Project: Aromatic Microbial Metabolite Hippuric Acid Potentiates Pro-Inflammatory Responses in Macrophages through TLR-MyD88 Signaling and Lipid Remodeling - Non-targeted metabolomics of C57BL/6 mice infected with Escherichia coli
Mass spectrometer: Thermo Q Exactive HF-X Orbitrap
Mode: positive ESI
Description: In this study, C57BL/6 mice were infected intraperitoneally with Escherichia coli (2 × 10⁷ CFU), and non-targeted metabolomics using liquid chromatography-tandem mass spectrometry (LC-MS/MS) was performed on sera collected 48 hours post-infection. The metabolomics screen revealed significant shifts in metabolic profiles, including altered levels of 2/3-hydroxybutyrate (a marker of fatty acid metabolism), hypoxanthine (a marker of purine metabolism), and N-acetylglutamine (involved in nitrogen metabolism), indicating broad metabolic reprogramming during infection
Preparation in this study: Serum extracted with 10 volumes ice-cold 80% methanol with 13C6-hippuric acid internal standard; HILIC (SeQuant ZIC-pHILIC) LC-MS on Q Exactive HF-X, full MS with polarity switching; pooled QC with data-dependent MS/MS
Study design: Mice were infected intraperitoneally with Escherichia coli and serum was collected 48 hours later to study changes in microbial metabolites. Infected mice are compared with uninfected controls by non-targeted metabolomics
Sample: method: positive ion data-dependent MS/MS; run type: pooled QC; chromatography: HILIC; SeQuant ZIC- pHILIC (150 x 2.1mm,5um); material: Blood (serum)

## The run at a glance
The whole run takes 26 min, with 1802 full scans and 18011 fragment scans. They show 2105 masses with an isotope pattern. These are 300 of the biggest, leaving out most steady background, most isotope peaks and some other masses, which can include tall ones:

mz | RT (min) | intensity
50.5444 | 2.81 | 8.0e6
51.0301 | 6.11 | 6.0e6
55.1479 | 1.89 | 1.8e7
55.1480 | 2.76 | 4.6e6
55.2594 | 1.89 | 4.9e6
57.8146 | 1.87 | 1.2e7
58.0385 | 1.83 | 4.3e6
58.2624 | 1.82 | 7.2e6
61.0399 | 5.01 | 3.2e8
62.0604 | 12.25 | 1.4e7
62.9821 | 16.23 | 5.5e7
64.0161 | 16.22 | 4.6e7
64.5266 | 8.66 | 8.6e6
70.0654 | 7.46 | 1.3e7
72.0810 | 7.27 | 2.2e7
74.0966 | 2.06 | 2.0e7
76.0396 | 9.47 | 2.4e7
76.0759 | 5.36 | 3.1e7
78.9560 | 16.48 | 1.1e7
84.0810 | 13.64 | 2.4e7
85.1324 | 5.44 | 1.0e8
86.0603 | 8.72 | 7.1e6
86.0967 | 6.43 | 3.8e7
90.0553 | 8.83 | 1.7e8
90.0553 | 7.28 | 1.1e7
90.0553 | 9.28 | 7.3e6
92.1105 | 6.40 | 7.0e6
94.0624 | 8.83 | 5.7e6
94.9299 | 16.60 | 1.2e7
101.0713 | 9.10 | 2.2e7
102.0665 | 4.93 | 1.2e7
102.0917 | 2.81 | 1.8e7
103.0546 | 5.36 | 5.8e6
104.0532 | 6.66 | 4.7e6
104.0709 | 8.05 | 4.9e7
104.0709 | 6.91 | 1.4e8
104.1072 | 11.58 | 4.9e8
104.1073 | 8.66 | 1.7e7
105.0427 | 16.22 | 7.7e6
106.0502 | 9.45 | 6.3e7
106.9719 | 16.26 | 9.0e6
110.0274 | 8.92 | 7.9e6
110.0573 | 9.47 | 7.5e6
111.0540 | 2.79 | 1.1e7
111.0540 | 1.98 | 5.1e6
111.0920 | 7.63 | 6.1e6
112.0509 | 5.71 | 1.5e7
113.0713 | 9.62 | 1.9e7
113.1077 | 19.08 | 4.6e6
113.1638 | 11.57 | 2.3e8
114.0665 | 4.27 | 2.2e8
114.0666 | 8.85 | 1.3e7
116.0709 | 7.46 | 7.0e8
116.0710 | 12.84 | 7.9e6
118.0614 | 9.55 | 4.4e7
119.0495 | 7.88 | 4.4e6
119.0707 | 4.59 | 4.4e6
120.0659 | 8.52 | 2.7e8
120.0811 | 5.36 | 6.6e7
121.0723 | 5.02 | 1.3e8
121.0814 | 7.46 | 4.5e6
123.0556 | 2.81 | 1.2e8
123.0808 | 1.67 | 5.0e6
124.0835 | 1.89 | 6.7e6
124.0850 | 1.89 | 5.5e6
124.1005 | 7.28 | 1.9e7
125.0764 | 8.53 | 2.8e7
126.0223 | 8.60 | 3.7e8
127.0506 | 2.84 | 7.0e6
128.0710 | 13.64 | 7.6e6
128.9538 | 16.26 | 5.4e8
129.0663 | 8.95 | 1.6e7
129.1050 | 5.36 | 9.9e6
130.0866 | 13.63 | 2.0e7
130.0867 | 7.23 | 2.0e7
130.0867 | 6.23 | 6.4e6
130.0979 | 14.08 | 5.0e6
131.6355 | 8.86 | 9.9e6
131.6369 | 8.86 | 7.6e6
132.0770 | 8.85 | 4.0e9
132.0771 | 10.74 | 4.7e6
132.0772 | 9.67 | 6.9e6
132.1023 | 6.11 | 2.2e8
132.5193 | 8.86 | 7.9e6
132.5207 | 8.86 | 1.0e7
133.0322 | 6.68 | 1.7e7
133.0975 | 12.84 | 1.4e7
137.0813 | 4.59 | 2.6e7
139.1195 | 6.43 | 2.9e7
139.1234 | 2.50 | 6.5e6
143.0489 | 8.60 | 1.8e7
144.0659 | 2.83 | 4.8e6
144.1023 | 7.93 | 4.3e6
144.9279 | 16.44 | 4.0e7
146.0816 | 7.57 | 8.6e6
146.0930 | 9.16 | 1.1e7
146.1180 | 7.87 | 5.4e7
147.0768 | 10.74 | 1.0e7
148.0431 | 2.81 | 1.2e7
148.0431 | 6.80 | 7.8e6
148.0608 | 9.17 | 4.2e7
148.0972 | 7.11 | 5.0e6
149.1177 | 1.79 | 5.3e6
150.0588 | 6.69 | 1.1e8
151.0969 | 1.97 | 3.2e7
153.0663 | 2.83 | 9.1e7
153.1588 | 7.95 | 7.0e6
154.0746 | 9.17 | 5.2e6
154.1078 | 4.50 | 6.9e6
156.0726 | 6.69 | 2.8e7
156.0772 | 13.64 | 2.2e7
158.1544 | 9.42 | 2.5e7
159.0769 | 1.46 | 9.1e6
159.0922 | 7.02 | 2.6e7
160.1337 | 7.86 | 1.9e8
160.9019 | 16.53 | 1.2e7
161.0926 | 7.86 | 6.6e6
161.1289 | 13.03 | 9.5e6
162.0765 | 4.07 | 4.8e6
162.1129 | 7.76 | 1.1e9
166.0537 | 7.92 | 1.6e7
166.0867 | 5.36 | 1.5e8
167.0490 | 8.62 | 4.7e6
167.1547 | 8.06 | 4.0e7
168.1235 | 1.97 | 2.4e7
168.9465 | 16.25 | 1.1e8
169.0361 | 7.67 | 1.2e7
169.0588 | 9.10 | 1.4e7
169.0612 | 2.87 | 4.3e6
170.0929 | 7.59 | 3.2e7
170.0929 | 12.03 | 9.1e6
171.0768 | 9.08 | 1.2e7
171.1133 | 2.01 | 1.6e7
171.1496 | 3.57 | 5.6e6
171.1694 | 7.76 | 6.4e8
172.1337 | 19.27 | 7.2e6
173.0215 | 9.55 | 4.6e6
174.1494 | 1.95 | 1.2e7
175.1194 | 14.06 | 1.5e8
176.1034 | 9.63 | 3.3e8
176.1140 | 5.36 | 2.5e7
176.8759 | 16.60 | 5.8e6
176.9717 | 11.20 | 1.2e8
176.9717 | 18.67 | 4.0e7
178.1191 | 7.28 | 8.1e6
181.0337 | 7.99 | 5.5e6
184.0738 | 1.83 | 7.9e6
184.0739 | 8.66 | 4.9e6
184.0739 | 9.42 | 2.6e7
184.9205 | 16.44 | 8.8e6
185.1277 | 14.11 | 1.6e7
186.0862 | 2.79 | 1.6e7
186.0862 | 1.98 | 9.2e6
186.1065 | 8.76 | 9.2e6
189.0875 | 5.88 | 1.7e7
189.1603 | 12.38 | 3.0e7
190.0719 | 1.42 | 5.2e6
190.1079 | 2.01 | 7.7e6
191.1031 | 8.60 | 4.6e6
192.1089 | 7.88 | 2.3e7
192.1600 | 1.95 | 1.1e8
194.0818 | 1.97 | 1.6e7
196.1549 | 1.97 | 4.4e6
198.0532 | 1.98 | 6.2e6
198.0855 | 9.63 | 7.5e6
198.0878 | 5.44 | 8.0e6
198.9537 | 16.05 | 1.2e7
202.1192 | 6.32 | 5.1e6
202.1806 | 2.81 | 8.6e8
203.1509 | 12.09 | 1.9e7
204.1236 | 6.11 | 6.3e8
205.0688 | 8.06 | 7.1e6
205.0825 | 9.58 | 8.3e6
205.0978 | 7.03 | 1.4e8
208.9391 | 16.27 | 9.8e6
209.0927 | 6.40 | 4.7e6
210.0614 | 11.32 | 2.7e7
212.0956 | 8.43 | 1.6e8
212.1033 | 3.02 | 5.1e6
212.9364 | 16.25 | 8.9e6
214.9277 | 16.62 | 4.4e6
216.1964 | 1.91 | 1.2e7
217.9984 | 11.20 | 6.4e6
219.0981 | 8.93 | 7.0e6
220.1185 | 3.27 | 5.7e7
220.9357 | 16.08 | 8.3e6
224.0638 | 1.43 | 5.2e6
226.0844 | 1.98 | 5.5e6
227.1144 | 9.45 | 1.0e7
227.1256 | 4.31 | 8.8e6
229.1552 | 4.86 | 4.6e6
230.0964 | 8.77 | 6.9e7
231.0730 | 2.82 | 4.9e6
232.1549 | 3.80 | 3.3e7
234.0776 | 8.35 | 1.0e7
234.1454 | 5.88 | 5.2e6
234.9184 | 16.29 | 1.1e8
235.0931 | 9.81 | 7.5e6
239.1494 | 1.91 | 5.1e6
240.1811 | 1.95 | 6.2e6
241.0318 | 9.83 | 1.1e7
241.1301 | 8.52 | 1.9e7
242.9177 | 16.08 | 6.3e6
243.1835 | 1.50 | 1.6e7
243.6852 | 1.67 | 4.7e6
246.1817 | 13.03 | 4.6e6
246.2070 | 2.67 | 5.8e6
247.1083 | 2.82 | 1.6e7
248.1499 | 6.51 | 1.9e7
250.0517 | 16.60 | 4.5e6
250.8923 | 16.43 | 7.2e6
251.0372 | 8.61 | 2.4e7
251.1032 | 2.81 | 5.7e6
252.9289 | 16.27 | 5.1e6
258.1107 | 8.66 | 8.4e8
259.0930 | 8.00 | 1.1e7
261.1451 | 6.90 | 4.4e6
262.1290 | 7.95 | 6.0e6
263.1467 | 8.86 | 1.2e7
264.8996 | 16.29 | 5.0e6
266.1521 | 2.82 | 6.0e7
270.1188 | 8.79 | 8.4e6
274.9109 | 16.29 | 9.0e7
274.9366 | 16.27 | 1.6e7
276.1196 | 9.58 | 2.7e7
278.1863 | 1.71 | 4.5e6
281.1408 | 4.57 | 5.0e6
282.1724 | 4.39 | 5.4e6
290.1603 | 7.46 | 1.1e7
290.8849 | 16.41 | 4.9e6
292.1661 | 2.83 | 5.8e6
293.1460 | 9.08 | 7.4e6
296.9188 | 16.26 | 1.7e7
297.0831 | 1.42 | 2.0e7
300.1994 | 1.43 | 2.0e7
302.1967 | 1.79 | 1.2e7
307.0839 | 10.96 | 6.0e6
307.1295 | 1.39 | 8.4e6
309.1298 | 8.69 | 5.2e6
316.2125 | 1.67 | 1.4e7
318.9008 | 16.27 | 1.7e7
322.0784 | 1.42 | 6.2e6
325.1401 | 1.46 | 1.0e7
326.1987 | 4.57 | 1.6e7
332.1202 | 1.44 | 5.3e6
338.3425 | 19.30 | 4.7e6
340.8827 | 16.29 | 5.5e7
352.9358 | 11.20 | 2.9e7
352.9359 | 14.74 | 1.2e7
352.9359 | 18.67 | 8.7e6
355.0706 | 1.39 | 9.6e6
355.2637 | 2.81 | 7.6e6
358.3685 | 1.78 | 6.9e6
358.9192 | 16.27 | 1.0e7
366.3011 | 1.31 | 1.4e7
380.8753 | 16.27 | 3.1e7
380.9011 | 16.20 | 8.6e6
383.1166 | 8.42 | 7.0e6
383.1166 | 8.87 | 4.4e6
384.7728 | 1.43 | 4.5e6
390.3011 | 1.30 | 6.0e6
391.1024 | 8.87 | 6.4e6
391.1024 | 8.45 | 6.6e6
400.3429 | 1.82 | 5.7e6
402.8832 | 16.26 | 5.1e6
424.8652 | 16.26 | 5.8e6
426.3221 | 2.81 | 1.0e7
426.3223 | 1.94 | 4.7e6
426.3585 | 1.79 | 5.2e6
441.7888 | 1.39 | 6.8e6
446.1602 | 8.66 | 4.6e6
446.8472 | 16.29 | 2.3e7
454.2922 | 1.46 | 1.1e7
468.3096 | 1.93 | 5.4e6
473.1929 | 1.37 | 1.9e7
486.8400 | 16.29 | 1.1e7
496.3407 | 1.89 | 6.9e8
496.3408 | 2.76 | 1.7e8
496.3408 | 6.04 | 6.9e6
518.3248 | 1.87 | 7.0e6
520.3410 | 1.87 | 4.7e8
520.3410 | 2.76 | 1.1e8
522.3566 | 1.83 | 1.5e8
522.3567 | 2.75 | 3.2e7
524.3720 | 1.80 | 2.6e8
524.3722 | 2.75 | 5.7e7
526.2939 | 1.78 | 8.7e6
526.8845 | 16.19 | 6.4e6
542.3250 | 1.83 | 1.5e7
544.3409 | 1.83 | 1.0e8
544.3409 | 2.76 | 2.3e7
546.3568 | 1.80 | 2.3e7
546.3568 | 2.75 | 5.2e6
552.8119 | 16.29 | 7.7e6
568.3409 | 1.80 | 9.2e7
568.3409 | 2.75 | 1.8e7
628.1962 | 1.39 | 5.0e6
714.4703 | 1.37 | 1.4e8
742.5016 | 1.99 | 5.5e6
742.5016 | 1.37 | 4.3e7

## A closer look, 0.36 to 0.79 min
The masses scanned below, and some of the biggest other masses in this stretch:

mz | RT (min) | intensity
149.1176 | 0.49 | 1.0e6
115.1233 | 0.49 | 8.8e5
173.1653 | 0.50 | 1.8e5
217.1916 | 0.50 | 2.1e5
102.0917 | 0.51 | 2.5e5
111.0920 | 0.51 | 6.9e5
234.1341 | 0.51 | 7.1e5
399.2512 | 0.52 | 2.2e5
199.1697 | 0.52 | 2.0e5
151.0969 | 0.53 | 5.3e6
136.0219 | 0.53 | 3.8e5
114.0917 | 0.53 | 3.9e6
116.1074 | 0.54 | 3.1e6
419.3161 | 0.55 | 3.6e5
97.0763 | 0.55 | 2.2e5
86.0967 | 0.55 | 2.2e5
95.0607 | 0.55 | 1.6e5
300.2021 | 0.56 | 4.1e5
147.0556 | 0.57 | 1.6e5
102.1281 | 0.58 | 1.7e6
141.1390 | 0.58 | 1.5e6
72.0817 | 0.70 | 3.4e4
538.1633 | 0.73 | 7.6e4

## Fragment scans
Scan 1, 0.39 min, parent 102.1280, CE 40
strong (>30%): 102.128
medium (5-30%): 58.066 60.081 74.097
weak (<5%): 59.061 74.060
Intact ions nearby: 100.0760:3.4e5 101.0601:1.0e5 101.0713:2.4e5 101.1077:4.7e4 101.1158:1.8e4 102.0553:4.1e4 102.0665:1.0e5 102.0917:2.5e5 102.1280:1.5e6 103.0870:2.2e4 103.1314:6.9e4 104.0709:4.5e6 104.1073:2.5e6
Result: Composition C6H16N+; not identified further. (p = 1.00).
Peak assignments: 58.066 = C3H8N+ loss of C3H8; 60.081 = C3H10N+ loss of C3H6; 74.097 = C4H12N+ loss of C2H4; 102.128 = C6H16N+ (precursor)

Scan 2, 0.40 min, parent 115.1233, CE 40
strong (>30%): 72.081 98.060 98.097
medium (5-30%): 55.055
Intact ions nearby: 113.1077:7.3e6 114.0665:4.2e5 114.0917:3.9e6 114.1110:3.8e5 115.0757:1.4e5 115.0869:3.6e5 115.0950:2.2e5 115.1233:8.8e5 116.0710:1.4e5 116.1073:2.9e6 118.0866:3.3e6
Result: Composition C6H15N2+; not identified further. (p = 1.00).
Peak assignments: 55.055 = C4H7+ loss of C2H8N2; 72.081 = C4H10N+ loss of C2H5N; 98.097 = C6H12N+ loss of NH3

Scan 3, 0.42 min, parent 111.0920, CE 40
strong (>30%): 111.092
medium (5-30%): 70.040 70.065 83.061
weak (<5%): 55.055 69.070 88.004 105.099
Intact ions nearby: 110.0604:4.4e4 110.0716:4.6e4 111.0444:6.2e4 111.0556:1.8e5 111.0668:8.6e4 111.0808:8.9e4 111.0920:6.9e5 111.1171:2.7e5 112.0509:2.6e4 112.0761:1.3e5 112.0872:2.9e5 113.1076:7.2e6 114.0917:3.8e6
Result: Composition C6H11N2+; not identified further. (p = 1.00).
Peak assignments: 55.055 = C4H7+ loss of C2H4N2; 69.070 = C5H9+ loss of CH2N2; 70.065 = C4H8N+ loss of C2H3N; 83.061 = C4H7N2+ loss of C2H4; 111.092 = C6H11N2+ (precursor)

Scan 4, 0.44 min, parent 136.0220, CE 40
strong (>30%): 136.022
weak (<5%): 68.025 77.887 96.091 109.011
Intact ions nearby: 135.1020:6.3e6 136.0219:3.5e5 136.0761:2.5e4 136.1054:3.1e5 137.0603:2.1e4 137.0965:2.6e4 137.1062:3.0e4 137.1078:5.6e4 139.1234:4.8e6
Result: Composition C7H6NS+; not identified further. (p = 0.92).
Peak assignments: 109.011 = C6H5S+ loss of HCN; 136.022 = C7H6NS+ (precursor)

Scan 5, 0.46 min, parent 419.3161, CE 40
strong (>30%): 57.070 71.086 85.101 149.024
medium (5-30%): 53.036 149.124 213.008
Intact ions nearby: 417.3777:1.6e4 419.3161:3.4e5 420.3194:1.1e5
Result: C26H43O4+; most likely C26H42O4 as [M+H]+. No structure assigned. (p = 0.98).
Peak assignments: 57.070 = C4H9+; 71.086 = C5H11+; 85.101 = C6H13+; 149.024 = C8H5O3+

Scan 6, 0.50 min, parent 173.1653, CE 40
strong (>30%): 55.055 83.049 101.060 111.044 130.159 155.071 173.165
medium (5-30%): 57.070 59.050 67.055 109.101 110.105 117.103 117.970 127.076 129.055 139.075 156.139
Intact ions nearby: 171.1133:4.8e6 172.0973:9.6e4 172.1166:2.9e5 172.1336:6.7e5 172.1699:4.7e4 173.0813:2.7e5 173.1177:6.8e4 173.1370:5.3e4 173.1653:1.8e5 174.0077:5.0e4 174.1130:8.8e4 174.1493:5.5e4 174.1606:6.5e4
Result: C9H21N2O+; most likely C9H20N2O as [M+H]+. No structure assigned. The spectrum may be mixed.

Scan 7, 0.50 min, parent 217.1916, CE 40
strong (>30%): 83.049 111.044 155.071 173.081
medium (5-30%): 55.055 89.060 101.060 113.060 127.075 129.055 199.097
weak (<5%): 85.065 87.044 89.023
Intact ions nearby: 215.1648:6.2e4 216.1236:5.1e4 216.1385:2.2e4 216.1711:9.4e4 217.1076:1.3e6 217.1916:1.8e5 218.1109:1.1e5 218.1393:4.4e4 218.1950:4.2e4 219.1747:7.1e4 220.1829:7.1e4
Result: By mass alone: 101.060 C5H9O2+, 89.060 C4H9O2+, 55.055 C4H7+. The spectrum may be mixed.

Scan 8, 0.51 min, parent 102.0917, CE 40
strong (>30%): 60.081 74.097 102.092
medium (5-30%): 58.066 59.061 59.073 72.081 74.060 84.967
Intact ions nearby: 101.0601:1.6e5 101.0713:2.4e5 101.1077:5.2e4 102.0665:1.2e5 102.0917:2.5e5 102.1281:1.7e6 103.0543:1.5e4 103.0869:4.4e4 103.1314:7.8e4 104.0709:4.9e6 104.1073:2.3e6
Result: Composition C5H12NO+; not identified further. (p = 1.00).
Peak assignments: 58.066 = C3H8N+ loss of C2H4O; 60.081 = C3H10N+ loss of C2H2O; 72.081 = C4H10N+ loss of CH2O; 74.060 = C3H8NO+ loss of C2H4; 74.097 = C4H12N+ loss of CO; 102.092 = C5H12NO+ (precursor)

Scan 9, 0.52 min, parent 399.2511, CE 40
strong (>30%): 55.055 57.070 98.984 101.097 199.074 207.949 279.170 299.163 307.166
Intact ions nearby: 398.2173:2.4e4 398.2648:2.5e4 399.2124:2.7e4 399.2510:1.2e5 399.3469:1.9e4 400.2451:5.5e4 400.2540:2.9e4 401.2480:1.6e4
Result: Likely Tri(butoxyethyl)phosphate, CCCCOCCOP(=O)(OCCOCCCC)OCCOCCCC or a close isomer (C18H39O7P, [M+H]+). (p = 0.89).
Candidates for C18H39O7P [M+H]+, with the chance of each: Tri(butoxyethyl)phosphate, CCCCOCCOP(=O)(OCCOCCCC)OCCOCCCC: 0.45; something else: 0.55
Peak assignments: 55.055 = C4H7+; 57.070 = C4H9+; 98.984 = H4O4P+; 101.097 = C6H13O+; 199.074 = C6H16O5P+; 299.163 = C12H28O6P+

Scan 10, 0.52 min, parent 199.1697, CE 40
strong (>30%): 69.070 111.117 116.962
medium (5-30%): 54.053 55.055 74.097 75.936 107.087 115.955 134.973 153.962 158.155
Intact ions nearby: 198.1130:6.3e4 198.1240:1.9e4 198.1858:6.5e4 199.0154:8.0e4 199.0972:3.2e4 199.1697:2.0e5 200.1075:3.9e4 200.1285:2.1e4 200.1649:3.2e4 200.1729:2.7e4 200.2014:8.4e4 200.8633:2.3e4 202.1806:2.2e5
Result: Ion formula probably C12H23O2+. This spectrum alone may not be enough to confirm it. (p = 0.84).
Peak assignments: 55.055 = C4H7+; 69.070 = C5H9+; 111.117 = C8H15+ loss of C4H8O2

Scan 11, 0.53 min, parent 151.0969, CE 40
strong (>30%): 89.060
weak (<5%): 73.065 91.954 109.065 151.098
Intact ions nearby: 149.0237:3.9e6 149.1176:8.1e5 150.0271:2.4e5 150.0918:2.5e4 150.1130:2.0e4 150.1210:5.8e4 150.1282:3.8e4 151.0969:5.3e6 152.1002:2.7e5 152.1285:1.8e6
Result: Composition C6H15O4+; not identified further. (p = 1.00).
Peak assignments: 89.060 = C4H9O2+ loss of C2H6O2; 151.098 = C6H15O4+ (precursor)

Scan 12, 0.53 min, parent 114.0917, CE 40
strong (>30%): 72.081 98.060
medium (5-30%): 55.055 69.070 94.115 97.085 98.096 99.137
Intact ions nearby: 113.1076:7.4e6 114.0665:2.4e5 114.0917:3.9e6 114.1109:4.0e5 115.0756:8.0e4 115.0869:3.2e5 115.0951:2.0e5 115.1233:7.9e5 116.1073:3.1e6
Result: Composition C6H12NO+; not identified further. (p = 1.00).
Peak assignments: 55.055 = C4H7+ loss of C2H5NO; 69.070 = C5H9+ loss of CH3NO; 72.081 = C4H10N+ loss of C2H2O; 98.060 = C5H8NO+ loss of CH4

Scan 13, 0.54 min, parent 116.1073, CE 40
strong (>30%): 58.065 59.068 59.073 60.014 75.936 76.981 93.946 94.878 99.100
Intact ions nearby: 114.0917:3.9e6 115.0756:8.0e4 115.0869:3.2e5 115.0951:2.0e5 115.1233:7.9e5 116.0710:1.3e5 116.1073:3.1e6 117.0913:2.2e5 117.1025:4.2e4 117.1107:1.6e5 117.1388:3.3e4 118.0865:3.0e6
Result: Ion formula probably C6H14NO+. Some main peaks are unassigned, so the spectrum may be mixed.

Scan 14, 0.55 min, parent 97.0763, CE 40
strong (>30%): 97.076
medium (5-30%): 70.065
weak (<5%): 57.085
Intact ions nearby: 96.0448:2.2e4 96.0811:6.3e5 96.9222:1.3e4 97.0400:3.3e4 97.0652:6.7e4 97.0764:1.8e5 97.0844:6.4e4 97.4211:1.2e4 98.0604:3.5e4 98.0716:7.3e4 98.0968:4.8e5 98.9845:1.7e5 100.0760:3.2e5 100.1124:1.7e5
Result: Composition C5H9N2+; not identified further. Possibly formed in the source. (p = 0.96).
Peak assignments: 70.065 = C4H8N+ loss of HCN; 97.076 = C5H9N2+ (precursor)

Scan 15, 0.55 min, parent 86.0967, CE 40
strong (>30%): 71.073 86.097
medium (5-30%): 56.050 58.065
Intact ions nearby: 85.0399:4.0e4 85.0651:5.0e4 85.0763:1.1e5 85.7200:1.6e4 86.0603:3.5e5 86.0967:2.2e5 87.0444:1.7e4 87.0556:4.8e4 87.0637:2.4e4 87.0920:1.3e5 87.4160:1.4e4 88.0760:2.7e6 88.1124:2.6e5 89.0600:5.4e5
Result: Composition C5H12N+; not identified further. A better scan would help confirm this. (p = 0.98) The spectrum may be mixed.
Candidates, with the chance of each: n,n,n-trimethylethenaminium, C=C[N+](C)(C)C as [M]+: 0.26; 1-(dimethylamino)propan-2-ol, CC(O)CN(C)C as [M+H-H2O]+: 0.03; something else: 0.71
Peak assignments: 56.050 = C3H6N+ loss of C2H6; 58.065 = C3H8N+ loss of C2H4; 86.097 = C5H12N+ (precursor)

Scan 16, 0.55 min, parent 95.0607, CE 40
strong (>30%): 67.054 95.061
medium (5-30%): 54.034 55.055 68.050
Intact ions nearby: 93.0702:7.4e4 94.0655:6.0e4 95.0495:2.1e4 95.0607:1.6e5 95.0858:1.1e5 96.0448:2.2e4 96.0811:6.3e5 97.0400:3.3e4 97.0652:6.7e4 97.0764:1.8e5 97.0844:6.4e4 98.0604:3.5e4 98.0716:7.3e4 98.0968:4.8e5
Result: C5H7N2+; most likely C5H6N2 as [M+H]+. No structure assigned.

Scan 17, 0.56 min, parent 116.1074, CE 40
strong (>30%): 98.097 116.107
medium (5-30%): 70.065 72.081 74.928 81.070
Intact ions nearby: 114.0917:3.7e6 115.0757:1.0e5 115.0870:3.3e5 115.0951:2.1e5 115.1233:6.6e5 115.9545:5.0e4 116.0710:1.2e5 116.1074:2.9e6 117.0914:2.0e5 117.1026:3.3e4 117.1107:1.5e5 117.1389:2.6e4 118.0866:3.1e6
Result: Composition C6H14NO+; not identified further. (p = 1.00).
Peak assignments: 70.065 = C4H8N+ loss of C2H6O; 72.081 = C4H10N+ loss of C2H4O; 81.070 = C6H9+ loss of H2O + NH3; 98.097 = C6H12N+ loss of H2O; 116.107 = C6H14NO+ (precursor)

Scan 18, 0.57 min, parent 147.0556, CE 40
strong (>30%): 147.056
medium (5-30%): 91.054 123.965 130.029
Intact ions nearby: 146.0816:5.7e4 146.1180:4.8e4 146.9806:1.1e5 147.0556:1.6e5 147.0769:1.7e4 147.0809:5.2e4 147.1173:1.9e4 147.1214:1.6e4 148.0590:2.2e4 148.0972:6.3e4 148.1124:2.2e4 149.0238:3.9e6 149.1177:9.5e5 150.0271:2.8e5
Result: C8H7N2O+; most likely C8H6N2O as [M+H]+. No structure assigned. (p = 0.85) The spectrum may be mixed.
Candidates for C8H6N2O [M+H]+, with the chance of each: 3-aminoisoindol-1-one, NC1=NC(=O)c2ccccc21: 0.09; 2-benzofuran-1,3-diimine, N=C1OC(=N)c2ccccc21: 0.08; 2H-phthalazin-1-one, O=c1[nH]ncc2ccccc12: 0.05; 4-quinazolinol, Oc1ncnc2ccccc12: 0.05; something else: 0.73
Peak assignments: 91.054 = C7H7+ loss of CN2O; 147.056 = C8H7N2O+ (precursor)

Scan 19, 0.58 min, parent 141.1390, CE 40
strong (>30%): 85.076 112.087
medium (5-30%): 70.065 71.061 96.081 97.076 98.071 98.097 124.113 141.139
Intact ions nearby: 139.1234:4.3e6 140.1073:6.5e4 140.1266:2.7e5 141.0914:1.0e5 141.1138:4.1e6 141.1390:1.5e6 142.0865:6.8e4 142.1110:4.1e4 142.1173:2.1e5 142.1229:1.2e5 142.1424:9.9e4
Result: C8H17N2+; most likely C8H16N2 as [M+H]+. No structure assigned. The spectrum may be mixed.

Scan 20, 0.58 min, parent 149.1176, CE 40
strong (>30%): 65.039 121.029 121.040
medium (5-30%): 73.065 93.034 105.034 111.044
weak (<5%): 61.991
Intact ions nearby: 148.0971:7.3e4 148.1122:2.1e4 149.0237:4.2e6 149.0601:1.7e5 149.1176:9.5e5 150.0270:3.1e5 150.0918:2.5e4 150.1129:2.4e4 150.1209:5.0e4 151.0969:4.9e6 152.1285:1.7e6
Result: Ion formula probably C7H17O3+. The spectrum may be mixed.

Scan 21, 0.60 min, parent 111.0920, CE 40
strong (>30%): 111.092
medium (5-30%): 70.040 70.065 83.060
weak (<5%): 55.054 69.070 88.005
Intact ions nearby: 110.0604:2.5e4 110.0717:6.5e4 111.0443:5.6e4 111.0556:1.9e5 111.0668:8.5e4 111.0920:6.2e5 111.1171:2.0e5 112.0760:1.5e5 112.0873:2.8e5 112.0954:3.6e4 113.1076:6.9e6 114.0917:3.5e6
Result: Composition C6H11N2+; not identified further. (p = 0.99).
Peak assignments: 55.054 = C4H7+ loss of C2H4N2; 69.070 = C5H9+ loss of CH2N2; 70.065 = C4H8N+ loss of C2H3N; 83.060 = C4H7N2+ loss of C2H4; 111.092 = C6H11N2+ (precursor)

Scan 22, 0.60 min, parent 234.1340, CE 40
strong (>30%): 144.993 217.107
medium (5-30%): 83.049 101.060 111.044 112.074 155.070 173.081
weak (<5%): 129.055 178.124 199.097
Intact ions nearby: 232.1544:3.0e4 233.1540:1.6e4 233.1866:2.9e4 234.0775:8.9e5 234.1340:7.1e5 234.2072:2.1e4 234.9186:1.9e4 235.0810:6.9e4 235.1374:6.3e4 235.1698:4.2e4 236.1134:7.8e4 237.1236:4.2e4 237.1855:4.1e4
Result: Composition C10H20NO5+; not identified further. (p = 1.00) The spectrum may be mixed.
Peak assignments: 83.049 = C5H7O+; 101.060 = C5H9O2+; 111.044 = C6H7O2+; 155.070 = C8H11O3+; 173.081 = C8H13O4+ loss of C2H7NO; 199.097 = C10H15O4+ loss of H2O + NH3; 217.107 = C10H17O5+ loss of NH3

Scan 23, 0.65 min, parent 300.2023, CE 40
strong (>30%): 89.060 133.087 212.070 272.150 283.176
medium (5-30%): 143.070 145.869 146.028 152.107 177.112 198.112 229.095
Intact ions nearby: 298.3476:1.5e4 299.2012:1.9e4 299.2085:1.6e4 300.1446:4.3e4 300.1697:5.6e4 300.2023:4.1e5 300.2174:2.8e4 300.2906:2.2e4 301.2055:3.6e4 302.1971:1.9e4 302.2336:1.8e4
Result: Composition C12H30NO7+; not identified further. (p = 0.99). Likely class: Organooxygen compounds.
Peak assignments: 89.060 = C4H9O2+; 133.087 = C6H13O3+; 143.070 = C7H11O3+; 152.107 = C9H14NO+; 283.176 = C12H27O7+ loss of NH3

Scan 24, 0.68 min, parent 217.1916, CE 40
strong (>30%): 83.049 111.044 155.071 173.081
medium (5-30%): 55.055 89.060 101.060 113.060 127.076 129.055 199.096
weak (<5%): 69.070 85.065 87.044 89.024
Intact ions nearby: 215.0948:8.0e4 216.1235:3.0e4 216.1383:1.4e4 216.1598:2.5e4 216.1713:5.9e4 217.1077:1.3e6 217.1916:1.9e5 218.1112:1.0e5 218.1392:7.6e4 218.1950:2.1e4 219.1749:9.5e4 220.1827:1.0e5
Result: By mass alone: 101.060 C5H9O2+, 89.060 C4H9O2+, 55.055 C4H7+. The spectrum may be mixed.

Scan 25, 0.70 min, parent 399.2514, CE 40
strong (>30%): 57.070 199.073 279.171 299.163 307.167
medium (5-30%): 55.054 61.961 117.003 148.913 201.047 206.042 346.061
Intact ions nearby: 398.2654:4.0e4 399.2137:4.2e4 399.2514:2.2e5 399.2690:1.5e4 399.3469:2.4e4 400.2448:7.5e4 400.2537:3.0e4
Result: Tentatively Tri(butoxyethyl)phosphate, CCCCOCCOP(=O)(OCCOCCCC)OCCOCCCC or a related isomer (C18H39O7P, [M+H]+).

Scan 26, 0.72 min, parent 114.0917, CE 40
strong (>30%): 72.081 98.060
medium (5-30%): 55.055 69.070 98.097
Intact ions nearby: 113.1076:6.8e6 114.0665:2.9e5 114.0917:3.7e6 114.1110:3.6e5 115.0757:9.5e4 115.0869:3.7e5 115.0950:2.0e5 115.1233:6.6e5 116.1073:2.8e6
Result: Composition C6H12NO+; not identified further. (p = 1.00).
Peak assignments: 55.055 = C4H7+ loss of C2H5NO; 69.070 = C5H9+ loss of CH3NO; 72.081 = C4H10N+ loss of C2H2O; 98.060 = C5H8NO+ loss of CH4

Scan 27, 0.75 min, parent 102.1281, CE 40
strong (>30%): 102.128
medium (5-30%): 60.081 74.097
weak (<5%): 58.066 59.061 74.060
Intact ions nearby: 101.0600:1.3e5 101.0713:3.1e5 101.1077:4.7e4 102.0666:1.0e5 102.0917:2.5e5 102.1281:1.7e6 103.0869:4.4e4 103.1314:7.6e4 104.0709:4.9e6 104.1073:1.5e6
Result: Composition C6H16N+; not identified further. (p = 1.00).
Peak assignments: 58.066 = C3H8N+ loss of C3H8; 60.081 = C3H10N+ loss of C3H6; 74.097 = C4H12N+ loss of C2H4; 102.128 = C6H16N+ (precursor)

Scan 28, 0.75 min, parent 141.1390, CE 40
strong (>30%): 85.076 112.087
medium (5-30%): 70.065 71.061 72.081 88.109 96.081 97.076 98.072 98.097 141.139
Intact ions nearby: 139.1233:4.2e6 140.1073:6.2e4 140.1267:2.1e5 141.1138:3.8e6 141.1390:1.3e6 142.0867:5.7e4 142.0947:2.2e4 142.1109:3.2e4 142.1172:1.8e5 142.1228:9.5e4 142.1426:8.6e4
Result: C8H17N2+; most likely C8H16N2 as [M+H]+. No structure assigned. The spectrum may be mixed.

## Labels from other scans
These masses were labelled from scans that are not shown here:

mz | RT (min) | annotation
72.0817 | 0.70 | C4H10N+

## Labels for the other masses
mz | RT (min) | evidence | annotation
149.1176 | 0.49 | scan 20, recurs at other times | tentatively C7H17O3+ (the spectrum may be mixed) (perhaps background, or a peak's tail)
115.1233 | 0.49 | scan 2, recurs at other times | C6H15N2+ (perhaps background, or a peak's tail)
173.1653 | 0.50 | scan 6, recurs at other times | probably C9H20N2O [M+H]+ (the spectrum may be mixed) (perhaps background, or a peak's tail)
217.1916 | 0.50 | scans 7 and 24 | unassigned
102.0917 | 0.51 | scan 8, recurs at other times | C5H12NO+ (perhaps background, or a peak's tail)
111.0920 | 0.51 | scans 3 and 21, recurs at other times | C6H11N2+ (perhaps background, or a peak's tail)
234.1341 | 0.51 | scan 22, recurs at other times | C10H20NO5+ (the spectrum may be mixed) (perhaps background, or a peak's tail)
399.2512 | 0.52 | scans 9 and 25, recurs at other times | likely Tri(butoxyethyl)phosphate or an isomer, C18H39O7P [M+H]+, usually a lab contaminant (perhaps background, or a peak's tail)
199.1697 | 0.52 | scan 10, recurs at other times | tentatively C12H23O2+ (perhaps background, or a peak's tail)
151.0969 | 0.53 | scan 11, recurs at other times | C6H15O4+ (perhaps background, or a peak's tail)
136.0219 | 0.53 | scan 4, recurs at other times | C7H6NS+ (perhaps background, or a peak's tail)
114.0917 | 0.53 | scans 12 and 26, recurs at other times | C6H12NO+ (perhaps background, or a peak's tail)
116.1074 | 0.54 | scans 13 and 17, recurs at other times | tentatively C6H14NO+ (the spectrum may be mixed) (perhaps background, or a peak's tail)
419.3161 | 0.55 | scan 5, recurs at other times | probably C26H42O4 [M+H]+ (perhaps background, or a peak's tail)
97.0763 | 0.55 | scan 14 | probably C5H9N2+
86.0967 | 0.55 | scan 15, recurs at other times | probably C5H12N+ (the spectrum may be mixed) (perhaps background, or a peak's tail)
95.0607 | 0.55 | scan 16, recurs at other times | probably C5H6N2 [M+H]+ (perhaps background, or a peak's tail)
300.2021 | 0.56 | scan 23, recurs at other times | C12H30NO7+ (perhaps background, or a peak's tail)
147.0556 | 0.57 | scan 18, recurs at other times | probably C8H6N2O [M+H]+ (the spectrum may be mixed) (perhaps background, or a peak's tail)
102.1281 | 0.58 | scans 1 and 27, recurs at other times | C6H16N+ (perhaps background, or a peak's tail)
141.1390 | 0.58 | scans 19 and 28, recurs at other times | probably C8H16N2 [M+H]+ (the spectrum may be mixed) (perhaps background, or a peak's tail)
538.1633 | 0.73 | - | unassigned